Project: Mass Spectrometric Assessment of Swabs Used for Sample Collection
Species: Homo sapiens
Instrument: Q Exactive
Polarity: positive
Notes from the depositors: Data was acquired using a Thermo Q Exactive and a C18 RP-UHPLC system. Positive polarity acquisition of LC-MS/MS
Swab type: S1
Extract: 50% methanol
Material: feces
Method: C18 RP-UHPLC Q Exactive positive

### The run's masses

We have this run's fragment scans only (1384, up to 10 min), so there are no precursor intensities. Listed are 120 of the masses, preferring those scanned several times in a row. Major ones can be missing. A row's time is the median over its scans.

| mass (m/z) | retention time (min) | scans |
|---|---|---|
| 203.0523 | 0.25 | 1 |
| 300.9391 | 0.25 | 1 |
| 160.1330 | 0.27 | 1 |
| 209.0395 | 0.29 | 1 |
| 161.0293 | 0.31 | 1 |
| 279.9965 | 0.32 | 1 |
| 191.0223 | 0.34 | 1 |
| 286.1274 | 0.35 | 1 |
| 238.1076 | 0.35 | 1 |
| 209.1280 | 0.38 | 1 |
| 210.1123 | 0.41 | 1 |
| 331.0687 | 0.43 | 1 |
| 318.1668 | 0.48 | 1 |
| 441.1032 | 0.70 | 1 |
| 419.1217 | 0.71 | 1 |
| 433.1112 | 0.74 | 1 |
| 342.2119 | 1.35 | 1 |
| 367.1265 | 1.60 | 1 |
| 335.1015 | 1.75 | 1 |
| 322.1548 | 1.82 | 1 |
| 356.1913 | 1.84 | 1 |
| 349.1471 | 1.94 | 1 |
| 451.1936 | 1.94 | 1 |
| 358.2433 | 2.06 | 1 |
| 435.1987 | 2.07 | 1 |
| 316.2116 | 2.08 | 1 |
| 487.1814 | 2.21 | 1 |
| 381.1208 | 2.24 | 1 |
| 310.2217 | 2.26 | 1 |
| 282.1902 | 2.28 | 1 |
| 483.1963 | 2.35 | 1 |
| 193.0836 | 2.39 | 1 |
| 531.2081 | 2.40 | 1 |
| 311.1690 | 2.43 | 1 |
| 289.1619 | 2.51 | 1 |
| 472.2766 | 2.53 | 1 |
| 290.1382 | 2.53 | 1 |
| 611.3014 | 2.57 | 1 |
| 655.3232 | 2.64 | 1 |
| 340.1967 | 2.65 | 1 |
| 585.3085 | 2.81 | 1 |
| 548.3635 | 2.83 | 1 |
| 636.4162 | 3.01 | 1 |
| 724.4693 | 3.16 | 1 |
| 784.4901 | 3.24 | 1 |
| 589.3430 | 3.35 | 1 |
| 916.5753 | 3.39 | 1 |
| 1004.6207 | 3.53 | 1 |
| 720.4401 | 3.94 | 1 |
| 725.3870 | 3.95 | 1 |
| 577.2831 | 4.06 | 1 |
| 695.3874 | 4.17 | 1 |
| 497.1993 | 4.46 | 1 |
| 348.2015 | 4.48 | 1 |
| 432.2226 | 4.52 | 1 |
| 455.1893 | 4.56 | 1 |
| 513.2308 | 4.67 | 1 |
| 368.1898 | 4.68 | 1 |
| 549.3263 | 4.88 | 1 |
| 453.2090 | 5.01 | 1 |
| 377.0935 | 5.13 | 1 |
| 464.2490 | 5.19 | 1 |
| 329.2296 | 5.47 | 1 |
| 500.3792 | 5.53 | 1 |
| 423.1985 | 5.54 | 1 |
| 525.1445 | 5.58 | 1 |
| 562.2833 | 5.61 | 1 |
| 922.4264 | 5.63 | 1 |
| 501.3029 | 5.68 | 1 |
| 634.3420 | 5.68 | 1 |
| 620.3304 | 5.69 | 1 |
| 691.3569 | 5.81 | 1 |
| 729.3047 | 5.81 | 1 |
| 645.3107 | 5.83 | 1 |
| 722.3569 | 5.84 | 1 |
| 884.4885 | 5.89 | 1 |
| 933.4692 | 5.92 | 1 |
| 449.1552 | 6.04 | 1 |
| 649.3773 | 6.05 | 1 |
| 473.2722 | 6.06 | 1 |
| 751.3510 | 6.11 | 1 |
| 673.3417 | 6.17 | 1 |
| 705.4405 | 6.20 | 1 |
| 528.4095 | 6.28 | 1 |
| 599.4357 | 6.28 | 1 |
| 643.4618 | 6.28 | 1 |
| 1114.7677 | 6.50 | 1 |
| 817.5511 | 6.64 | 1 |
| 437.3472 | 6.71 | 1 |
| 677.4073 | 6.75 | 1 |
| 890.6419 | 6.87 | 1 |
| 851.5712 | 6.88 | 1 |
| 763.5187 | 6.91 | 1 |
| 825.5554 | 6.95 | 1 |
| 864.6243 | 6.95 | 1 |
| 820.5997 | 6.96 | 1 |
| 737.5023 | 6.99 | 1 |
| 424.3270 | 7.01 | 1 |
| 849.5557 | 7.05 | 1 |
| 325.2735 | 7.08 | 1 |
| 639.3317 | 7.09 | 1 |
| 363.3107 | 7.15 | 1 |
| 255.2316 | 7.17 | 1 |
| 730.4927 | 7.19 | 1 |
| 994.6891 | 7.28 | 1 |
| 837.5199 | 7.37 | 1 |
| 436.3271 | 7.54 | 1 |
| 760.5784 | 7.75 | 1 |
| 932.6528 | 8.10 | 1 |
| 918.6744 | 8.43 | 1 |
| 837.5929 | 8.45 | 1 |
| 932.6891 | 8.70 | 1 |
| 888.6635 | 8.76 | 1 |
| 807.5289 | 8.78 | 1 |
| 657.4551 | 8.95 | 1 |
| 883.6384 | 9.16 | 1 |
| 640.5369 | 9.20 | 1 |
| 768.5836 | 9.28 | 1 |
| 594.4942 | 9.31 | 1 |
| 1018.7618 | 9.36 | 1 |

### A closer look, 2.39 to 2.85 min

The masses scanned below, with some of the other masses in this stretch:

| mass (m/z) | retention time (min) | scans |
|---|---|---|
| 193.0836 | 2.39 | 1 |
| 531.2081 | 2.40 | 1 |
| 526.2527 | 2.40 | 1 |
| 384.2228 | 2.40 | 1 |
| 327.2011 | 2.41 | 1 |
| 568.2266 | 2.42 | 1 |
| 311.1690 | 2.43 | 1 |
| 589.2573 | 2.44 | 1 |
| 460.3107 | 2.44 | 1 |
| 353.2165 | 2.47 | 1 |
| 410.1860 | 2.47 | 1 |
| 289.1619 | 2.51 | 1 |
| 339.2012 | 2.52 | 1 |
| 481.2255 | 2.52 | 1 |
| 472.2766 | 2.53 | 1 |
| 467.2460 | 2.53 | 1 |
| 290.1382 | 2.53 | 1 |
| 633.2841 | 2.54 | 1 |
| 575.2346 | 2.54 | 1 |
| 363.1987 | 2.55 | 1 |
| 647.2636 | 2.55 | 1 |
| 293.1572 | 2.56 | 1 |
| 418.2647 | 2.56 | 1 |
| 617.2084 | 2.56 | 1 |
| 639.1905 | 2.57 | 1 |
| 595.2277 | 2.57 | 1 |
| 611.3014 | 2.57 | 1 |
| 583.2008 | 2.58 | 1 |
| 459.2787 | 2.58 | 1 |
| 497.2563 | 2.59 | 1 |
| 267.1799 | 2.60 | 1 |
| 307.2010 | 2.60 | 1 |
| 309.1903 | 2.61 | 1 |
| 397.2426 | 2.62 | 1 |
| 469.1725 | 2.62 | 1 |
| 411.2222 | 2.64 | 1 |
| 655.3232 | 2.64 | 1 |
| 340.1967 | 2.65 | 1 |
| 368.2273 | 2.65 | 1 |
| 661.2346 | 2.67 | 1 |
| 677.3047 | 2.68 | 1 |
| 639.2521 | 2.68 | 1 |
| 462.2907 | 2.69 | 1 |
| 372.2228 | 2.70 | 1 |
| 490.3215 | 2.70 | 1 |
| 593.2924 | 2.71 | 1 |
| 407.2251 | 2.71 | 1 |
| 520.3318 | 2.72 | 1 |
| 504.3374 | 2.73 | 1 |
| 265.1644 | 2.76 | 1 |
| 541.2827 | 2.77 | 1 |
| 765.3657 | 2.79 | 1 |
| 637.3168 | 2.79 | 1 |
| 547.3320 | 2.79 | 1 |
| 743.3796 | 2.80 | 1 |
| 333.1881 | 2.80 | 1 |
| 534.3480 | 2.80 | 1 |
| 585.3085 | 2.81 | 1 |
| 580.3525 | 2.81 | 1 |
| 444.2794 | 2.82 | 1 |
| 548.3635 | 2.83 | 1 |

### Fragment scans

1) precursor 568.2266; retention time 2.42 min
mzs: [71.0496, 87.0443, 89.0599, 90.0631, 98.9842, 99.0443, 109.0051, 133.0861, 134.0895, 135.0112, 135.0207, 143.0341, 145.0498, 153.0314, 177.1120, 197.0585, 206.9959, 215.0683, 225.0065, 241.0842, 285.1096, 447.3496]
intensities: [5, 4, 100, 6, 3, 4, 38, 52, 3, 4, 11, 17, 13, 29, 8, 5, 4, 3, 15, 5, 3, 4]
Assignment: Best ion formula, uncertain: C20H42NO15S+. Another ion of the same compound would help confirm this. (p = 0.69).
Fragment ions:
  m/z 71.0496 C4H7O+
  m/z 87.0443 C4H7O2+
  m/z 89.0599 C4H9O2+
  m/z 143.0341 C6H7O4+
  m/z 145.0498 C6H9O4+
  m/z 225.0065 C6H9O7S+

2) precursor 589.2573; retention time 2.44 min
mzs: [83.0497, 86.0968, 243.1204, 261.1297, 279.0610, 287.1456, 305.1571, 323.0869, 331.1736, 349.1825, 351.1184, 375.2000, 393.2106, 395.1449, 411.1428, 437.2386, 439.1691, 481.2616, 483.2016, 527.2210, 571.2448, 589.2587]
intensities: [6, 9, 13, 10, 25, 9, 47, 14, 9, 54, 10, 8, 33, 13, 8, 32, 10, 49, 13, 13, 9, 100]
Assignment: Candidate ion formulas, none certain: C30H41N2O8S+ 0.53. If C30H41N2O8S+: fragments: 527.2210 C28H35N2O6S+, 483.2016 C27H31O8+, 439.1691 C24H27N2O4S+, 395.1449 C18H23N2O8+, 393.2106 C22H33O4S+, 375.2000 C22H31O3S+, 351.1184 C16H19N2O7+, 349.1825 C20H29O3S+, 331.1736 C20H27O2S+, 305.1571 C18H25O2S+, 279.0610 C12H11N2O6+, 243.1204 C16H19S+, 86.0968 C5H12N+, 83.0497 C5H7O+.

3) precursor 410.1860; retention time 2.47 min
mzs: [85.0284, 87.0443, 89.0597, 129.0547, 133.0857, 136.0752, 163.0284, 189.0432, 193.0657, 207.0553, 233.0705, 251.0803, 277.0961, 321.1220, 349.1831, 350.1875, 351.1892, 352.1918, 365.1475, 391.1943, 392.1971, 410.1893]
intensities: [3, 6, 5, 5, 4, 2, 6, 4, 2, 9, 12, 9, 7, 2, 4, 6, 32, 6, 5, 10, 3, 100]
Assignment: Small ions: 129.0547 C6H9O3+, 89.0597 C4H9O2+, 87.0443 C4H7O2+, 85.0284 C4H5O2+.

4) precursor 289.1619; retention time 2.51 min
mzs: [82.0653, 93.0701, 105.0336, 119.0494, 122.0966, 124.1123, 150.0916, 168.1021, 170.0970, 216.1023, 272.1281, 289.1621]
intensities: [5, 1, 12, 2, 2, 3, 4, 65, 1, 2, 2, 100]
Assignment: Ion formula C12H26NaO6+; adduct and structure open. Another ion of the same compound would help confirm this.

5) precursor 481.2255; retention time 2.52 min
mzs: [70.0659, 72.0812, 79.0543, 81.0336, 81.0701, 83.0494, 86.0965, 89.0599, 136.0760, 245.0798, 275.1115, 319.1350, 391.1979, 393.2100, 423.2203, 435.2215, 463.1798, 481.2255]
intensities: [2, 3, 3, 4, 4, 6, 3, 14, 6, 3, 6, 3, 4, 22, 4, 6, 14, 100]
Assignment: Losses from the precursor: CH2O2 to 435.2215. Small ions: 136.0760 C8H10NO+, 89.0599 C4H9O2+, 86.0965 C5H12N+, 83.0494 C5H7O+, 81.0701 C6H9+, 81.0336 C5H5O+, 79.0543 C6H7+, 72.0812 C4H10N+.

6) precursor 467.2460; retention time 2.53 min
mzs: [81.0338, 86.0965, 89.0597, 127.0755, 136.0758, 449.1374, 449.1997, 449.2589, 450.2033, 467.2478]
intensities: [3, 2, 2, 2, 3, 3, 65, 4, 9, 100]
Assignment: Best ion formula, uncertain: C19H40NaO11+. Another ion of the same compound would help confirm this.

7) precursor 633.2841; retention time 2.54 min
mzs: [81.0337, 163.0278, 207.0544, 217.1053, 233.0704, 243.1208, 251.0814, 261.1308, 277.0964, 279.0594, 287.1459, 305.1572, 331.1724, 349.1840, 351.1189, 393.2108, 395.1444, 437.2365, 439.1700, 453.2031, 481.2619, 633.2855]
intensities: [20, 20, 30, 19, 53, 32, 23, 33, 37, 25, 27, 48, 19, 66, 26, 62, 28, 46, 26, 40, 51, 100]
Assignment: Small ions: 81.0337 C5H5O+.

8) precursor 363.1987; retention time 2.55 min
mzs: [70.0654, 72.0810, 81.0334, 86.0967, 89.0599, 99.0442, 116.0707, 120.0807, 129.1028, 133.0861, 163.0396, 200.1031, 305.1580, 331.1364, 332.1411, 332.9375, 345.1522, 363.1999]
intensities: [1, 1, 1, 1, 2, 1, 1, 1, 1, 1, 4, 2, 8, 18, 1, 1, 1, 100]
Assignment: Best ion formula, uncertain: C15H32NaO8+. Another ion of the same compound would help confirm this.

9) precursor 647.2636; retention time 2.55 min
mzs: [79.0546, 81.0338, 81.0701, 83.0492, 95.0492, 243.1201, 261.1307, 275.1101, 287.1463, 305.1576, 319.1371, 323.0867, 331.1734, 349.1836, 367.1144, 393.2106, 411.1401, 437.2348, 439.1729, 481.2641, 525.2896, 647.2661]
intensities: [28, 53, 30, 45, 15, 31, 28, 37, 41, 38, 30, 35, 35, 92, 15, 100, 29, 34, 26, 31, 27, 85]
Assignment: Small ions: 95.0492 C6H7O+, 83.0492 C5H7O+, 81.0701 C6H9+, 81.0338 C5H5O+, 79.0546 C6H7+.

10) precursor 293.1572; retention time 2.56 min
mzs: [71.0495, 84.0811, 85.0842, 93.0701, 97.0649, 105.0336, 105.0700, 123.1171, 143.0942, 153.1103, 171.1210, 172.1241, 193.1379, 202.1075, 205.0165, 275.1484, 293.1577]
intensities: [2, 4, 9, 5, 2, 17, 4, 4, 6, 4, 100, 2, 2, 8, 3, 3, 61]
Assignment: Candidate ion formulas, none certain: C17H25O2S+ 0.67. If C17H25O2S+: assigned ions: 171.1210 C10H19S+, 105.0336 C7H5O+, 93.0701 C7H9+.

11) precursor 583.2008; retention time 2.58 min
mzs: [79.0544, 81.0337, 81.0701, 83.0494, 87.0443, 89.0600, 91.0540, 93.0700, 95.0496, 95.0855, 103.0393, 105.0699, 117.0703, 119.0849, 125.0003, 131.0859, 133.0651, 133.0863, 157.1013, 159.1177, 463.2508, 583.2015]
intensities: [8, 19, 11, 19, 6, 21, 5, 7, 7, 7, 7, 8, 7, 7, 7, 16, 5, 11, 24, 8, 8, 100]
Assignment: Small ions: 157.1013 C12H13+, 131.0859 C10H11+, 117.0703 C9H9+, 105.0699 C8H9+, 103.0393 C4H7O3+, 95.0855 C7H11+, 95.0496 C6H7O+, 93.0700 C7H9+, 91.0540 C7H7+, 89.0600 C4H9O2+, 87.0443 C4H7O2+, 83.0494 C5H7O+, 81.0701 C6H9+, 81.0337 C5H5O+, 79.0544 C6H7+.

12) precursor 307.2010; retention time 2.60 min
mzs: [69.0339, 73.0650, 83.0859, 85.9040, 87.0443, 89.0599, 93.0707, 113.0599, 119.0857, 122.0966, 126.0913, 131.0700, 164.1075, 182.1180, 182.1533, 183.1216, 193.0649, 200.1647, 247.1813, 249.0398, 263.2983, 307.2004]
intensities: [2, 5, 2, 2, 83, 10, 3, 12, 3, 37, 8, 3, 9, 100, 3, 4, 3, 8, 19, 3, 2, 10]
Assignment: C17H27N2O3+; most likely C17H26N2O3 as [M+H]+. No structure assigned. (p = 0.73).
Fragment ions:
  m/z 73.0650 C4H9O+
  m/z 87.0443 C4H7O2+
  m/z 113.0599 C6H9O2+
  m/z 122.0966 C8H12N+
  m/z 126.0913 C7H12NO+
  m/z 164.1075 C10H14NO+
  m/z 182.1180 C10H16NO2+
  m/z 200.1647 C11H22NO2+
  m/z 247.1813 C15H23N2O+ (C2H4O2 lost)
  m/z 307.2004 precursor

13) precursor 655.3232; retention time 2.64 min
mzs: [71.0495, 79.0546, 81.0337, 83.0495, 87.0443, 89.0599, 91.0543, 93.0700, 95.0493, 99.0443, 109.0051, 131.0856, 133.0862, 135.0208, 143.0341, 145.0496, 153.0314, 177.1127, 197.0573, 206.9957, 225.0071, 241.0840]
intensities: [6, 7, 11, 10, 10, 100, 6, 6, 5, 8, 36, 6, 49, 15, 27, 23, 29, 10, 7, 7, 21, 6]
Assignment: Small ions: 145.0496 C6H9O4+, 143.0341 C6H7O4+, 131.0856 C10H11+, 99.0443 C5H7O2+, 95.0493 C6H7O+, 93.0700 C7H9+, 91.0543 C7H7+, 89.0599 C4H9O2+, 87.0443 C4H7O2+, 83.0495 C5H7O+, 81.0337 C5H5O+, 79.0546 C6H7+, 71.0495 C4H7O+.

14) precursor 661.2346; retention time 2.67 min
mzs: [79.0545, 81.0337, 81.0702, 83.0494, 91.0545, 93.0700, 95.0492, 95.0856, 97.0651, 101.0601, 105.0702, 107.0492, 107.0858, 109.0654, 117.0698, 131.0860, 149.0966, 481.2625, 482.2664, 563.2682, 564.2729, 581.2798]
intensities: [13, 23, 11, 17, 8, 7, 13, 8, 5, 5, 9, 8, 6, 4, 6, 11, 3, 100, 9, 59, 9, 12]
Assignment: Losses from the precursor: SO3 to 581.2798. Small ions: 131.0860 C10H11+, 117.0698 C9H9+, 107.0858 C8H11+, 107.0492 C7H7O+, 105.0702 C8H9+, 101.0601 C5H9O2+, 95.0856 C7H11+, 95.0492 C6H7O+, 93.0700 C7H9+, 91.0545 C7H7+, 83.0494 C5H7O+, 81.0702 C6H9+, 81.0337 C5H5O+, 79.0545 C6H7+.

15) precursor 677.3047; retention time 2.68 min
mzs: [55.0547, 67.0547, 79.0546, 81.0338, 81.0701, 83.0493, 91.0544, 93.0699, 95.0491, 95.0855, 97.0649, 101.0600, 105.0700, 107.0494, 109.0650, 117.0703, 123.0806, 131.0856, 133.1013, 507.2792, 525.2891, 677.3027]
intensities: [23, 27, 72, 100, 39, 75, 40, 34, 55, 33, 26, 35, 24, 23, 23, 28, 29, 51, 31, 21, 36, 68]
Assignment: Candidate ion formulas, none certain: C37H45N2O10+ 0.09. Small ions: 131.0856 C10H11+, 123.0806 C8H11O+, 117.0703 C9H9+, 109.0650 C7H9O+, 107.0494 C7H7O+, 105.0700 C8H9+, 101.0600 C5H9O2+, 97.0649 C6H9O+, 95.0855 C7H11+, 95.0491 C6H7O+, 93.0699 C7H9+, 91.0544 C7H7+, 83.0493 C5H7O+, 81.0701 C6H9+, 81.0338 C5H5O+, 79.0546 C6H7+, 67.0547 C5H7+, 55.0547 C4H7+.

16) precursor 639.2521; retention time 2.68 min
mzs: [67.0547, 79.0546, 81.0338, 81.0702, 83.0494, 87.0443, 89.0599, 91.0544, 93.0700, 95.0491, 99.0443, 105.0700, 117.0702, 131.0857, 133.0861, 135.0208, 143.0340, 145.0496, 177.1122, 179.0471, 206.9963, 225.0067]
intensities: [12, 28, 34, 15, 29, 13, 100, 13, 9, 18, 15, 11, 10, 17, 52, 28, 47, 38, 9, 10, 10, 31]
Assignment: Small ions: 143.0340 C6H7O4+, 131.0857 C10H11+, 117.0702 C9H9+, 105.0700 C8H9+, 99.0443 C5H7O2+, 95.0491 C6H7O+, 93.0700 C7H9+, 91.0544 C7H7+, 89.0599 C4H9O2+, 87.0443 C4H7O2+, 83.0494 C5H7O+, 81.0702 C6H9+, 81.0338 C5H5O+, 79.0546 C6H7+, 67.0547 C5H7+.

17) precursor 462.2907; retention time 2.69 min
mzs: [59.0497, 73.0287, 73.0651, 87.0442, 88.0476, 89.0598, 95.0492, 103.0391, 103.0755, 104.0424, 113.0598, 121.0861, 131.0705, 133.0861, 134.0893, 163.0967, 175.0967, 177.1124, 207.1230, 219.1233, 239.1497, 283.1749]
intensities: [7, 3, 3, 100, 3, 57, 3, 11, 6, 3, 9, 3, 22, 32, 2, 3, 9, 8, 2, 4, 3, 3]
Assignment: Tentatively OCCOCCOCCOCCOCCOCCOCCOCCOCCOCO or a related isomer (C19H40O11, [M+NH4]+). (p = 0.51).
Fragment ions:
  m/z 59.0497 C3H7O+
  m/z 87.0442 C4H7O2+
  m/z 89.0598 C4H9O2+
  m/z 103.0391 C4H7O3+
  m/z 103.0755 C5H11O2+
  m/z 113.0598 C6H9O2+
  m/z 131.0705 C6H11O3+
  m/z 175.0967 C8H15O4+

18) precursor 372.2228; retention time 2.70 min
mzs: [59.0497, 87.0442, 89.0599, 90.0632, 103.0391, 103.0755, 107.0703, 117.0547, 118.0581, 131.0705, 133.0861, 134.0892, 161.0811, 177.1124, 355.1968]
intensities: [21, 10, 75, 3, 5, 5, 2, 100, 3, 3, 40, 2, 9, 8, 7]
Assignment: Likely COC(=O)COCCOCCOCCOCCOCCOCCO (C15H30O9, [M+NH4]+). (p = 0.72).
Candidates for C15H30O9 [M+NH4]+, with the chance of each:
  72% COC(=O)COCCOCCOCCOCCOCCOCCO
  5% O=C(O)CCOCCOCCOCCOCCOCCOCCO
  23% something else
Fragment ions:
  m/z 59.0497 C3H7O+
  m/z 87.0442 C4H7O2+
  m/z 89.0599 C4H9O2+ (*CCOCCO)
  m/z 103.0391 C4H7O3+
  m/z 103.0755 C5H11O2+
  m/z 117.0547 C5H9O3+
  m/z 161.0811 C7H13O4+
  m/z 355.1968 C15H31O9+ (NH3 lost)

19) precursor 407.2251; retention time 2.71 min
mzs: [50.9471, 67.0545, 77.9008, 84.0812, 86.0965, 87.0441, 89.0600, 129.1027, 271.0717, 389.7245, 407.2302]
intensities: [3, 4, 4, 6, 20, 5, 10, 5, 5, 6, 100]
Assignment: Candidate ion formulas, none certain: C15H31N6O7+ 0.14. Small ions: 129.1027 C6H13N2O+, 89.0600 C4H9O2+, 87.0441 C4H7O2+, 86.0965 C5H12N+, 84.0812 C5H10N+, 67.0545 C5H7+.

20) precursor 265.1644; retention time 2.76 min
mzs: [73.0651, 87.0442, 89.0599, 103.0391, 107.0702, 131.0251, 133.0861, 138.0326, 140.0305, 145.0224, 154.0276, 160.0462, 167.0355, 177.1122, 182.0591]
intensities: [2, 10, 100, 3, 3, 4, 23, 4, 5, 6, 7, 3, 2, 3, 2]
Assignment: Best ion formula, uncertain: C12H25O6+. (p = 0.89). Likely class: Organooxygen compounds.
Fragment ions:
  m/z 87.0442 C4H7O2+
  m/z 89.0599 C4H9O2+

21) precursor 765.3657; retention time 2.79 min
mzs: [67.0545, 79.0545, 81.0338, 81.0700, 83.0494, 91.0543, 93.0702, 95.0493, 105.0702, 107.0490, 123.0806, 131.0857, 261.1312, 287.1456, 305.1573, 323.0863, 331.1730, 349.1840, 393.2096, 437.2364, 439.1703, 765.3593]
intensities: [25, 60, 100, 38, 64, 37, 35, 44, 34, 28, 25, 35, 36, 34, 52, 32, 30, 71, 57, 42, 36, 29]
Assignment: Small ions: 131.0857 C10H11+, 123.0806 C8H11O+, 107.0490 C7H7O+, 105.0702 C8H9+, 95.0493 C6H7O+, 93.0702 C7H9+, 91.0543 C7H7+, 83.0494 C5H7O+, 81.0700 C6H9+, 81.0338 C5H5O+, 79.0545 C6H7+, 67.0545 C5H7+.

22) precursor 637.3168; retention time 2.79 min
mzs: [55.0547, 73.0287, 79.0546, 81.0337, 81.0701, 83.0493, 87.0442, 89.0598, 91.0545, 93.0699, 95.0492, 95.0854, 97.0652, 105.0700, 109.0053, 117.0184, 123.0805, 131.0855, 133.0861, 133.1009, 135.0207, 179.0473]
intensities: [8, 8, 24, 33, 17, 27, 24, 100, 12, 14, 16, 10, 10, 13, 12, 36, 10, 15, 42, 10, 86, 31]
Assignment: Candidate ion formulas, none certain: C31H50NaO12+ 0.12. Small ions: 131.0855 C10H11+, 123.0805 C8H11O+, 117.0184 C4H5O4+, 105.0700 C8H9+, 97.0652 C6H9O+, 95.0854 C7H11+, 95.0492 C6H7O+, 93.0699 C7H9+, 91.0545 C7H7+, 89.0598 C4H9O2+, 87.0442 C4H7O2+, 83.0493 C5H7O+, 81.0701 C6H9+, 81.0337 C5H5O+, 79.0546 C6H7+, 73.0287 C3H5O2+, 55.0547 C4H7+.

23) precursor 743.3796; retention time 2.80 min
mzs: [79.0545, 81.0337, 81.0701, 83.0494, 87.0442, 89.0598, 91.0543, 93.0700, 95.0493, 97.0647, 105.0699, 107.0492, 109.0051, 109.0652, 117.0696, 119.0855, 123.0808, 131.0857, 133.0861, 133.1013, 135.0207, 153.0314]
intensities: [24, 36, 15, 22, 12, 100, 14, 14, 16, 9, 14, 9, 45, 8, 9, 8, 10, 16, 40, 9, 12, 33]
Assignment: Candidate ion formulas, none certain: C35H60NaO15+ 0.15. Small ions: 131.0857 C10H11+, 123.0808 C8H11O+, 119.0855 C9H11+, 117.0696 C9H9+, 109.0652 C7H9O+, 107.0492 C7H7O+, 105.0699 C8H9+, 97.0647 C6H9O+, 95.0493 C6H7O+, 93.0700 C7H9+, 91.0543 C7H7+, 89.0598 C4H9O2+, 87.0442 C4H7O2+, 83.0494 C5H7O+, 81.0701 C6H9+, 81.0337 C5H5O+, 79.0545 C6H7+.

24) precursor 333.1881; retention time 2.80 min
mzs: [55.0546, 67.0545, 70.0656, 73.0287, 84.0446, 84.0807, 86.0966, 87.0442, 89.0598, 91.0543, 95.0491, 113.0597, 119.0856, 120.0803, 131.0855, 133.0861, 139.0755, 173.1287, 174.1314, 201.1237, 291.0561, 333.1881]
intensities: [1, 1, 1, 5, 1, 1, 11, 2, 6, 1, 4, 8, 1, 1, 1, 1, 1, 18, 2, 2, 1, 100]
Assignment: Candidate ion formulas, none certain: C12H25N6O5+ 0.16. Small ions: 173.1287 C8H17N2O2+, 131.0855 C10H11+, 120.0803 C8H10N+, 119.0856 C9H11+, 113.0597 C6H9O2+, 95.0491 C6H7O+, 91.0543 C7H7+, 89.0598 C4H9O2+, 87.0442 C4H7O2+, 86.0966 C5H12N+, 84.0807 C5H10N+, 84.0446 C4H6NO+, 73.0287 C3H5O2+, 70.0656 C4H8N+, 67.0545 C5H7+, 55.0546 C4H7+.

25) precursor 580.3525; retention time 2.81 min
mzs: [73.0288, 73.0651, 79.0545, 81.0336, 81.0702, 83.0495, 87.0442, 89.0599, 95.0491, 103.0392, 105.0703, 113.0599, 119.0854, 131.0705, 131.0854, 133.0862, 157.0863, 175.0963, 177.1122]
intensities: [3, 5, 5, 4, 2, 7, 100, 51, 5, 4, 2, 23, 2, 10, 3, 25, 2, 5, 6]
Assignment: Best ion formula, uncertain: C24H54NO14+. (p = 0.66).
Candidates for C24H50O14 [M+NH4]+, with the chance of each:
  20% OCCOCCOCCOCCOCCOCCOCCOCCOCCOCCOCCOCCOO
  4% OCCOCCOCCOCCOCCOCCOOCCOCCOCCOCCOCCOCCO
  76% something else
Fragment ions:
  m/z 73.0651 C4H9O+
  m/z 79.0545 C6H7+
  m/z 81.0336 C5H5O+
  m/z 83.0495 C5H7O+
  m/z 87.0442 C4H7O2+
  m/z 89.0599 C4H9O2+
  m/z 95.0491 C6H7O+
  m/z 113.0599 C6H9O2+
  m/z 131.0705 C6H11O3+
  m/z 175.0963 C8H15O4+

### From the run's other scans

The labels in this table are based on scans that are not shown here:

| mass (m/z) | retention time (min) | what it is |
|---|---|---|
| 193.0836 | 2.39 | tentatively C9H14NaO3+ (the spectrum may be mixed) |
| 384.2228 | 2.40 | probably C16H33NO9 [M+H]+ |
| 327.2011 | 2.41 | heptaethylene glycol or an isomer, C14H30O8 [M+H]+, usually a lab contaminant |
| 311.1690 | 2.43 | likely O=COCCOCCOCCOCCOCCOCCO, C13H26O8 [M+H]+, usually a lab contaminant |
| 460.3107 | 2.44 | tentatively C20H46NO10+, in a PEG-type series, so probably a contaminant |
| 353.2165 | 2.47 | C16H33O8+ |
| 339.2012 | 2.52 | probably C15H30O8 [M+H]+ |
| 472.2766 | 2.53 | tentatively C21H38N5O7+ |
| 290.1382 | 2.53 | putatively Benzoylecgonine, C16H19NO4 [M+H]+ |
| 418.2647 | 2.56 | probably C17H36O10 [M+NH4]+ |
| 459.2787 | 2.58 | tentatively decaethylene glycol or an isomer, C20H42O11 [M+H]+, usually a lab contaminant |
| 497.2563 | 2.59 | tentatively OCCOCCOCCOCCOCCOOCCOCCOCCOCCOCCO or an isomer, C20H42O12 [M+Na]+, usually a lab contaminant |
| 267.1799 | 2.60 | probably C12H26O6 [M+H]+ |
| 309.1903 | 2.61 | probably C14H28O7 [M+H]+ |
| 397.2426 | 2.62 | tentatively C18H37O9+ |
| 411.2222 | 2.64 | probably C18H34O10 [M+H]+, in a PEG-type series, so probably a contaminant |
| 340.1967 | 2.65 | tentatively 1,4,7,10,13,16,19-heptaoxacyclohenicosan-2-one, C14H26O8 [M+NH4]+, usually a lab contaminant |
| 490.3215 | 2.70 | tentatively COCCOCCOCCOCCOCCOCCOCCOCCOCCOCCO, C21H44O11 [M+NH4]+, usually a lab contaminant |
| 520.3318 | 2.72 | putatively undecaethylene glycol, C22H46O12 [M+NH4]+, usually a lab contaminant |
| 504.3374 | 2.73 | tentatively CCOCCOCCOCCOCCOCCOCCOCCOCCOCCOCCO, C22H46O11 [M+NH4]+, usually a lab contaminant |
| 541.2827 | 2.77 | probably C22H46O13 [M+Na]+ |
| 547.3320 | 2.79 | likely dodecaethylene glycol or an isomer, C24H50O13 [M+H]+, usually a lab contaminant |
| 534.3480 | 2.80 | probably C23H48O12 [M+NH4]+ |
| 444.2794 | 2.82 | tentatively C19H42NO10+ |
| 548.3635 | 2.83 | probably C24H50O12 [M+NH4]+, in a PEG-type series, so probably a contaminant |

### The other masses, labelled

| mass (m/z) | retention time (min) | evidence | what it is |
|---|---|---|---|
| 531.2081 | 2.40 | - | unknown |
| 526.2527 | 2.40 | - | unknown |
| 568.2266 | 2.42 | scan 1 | tentatively C20H42NO15S+ |
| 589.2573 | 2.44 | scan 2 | unknown |
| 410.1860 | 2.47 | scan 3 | unknown |
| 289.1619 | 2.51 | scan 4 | probably C12H26NaO6+ |
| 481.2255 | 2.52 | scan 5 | unknown |
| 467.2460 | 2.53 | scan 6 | tentatively C19H40NaO11+ |
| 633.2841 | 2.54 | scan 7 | unknown |
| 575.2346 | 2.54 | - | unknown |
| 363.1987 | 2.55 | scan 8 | tentatively C15H32NaO8+ |
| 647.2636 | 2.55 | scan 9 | unknown |
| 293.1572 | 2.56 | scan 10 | unknown |
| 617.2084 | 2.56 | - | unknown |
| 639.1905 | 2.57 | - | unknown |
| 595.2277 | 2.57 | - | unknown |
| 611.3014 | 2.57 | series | likely a PEG-type polymer or detergent, in a series 44.026 Da apart in neutral mass |
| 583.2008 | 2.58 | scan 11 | unknown |
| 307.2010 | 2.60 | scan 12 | probably C17H26N2O3 [M+H]+ |
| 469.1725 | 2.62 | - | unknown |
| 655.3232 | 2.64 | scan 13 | unknown |
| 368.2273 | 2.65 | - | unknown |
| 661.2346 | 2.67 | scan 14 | unknown |
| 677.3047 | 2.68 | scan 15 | unknown |
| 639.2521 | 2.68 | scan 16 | unknown |
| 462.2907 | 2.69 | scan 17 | tentatively OCCOCCOCCOCCOCCOCCOCCOCCOCCOCO or an isomer, C19H40O11 [M+NH4]+, usually a lab contaminant |
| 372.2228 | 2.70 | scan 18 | likely COC(=O)COCCOCCOCCOCCOCCOCCO, C15H30O9 [M+NH4]+, usually a lab contaminant |
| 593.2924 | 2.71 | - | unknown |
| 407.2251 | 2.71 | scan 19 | unknown |
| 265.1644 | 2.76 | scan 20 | tentatively C12H25O6+ |
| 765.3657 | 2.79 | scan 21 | unknown |
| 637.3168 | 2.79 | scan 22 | unknown |
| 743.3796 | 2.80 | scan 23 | unknown |
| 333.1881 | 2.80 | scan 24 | unknown |
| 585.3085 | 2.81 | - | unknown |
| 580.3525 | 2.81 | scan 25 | tentatively C24H54NO14+ |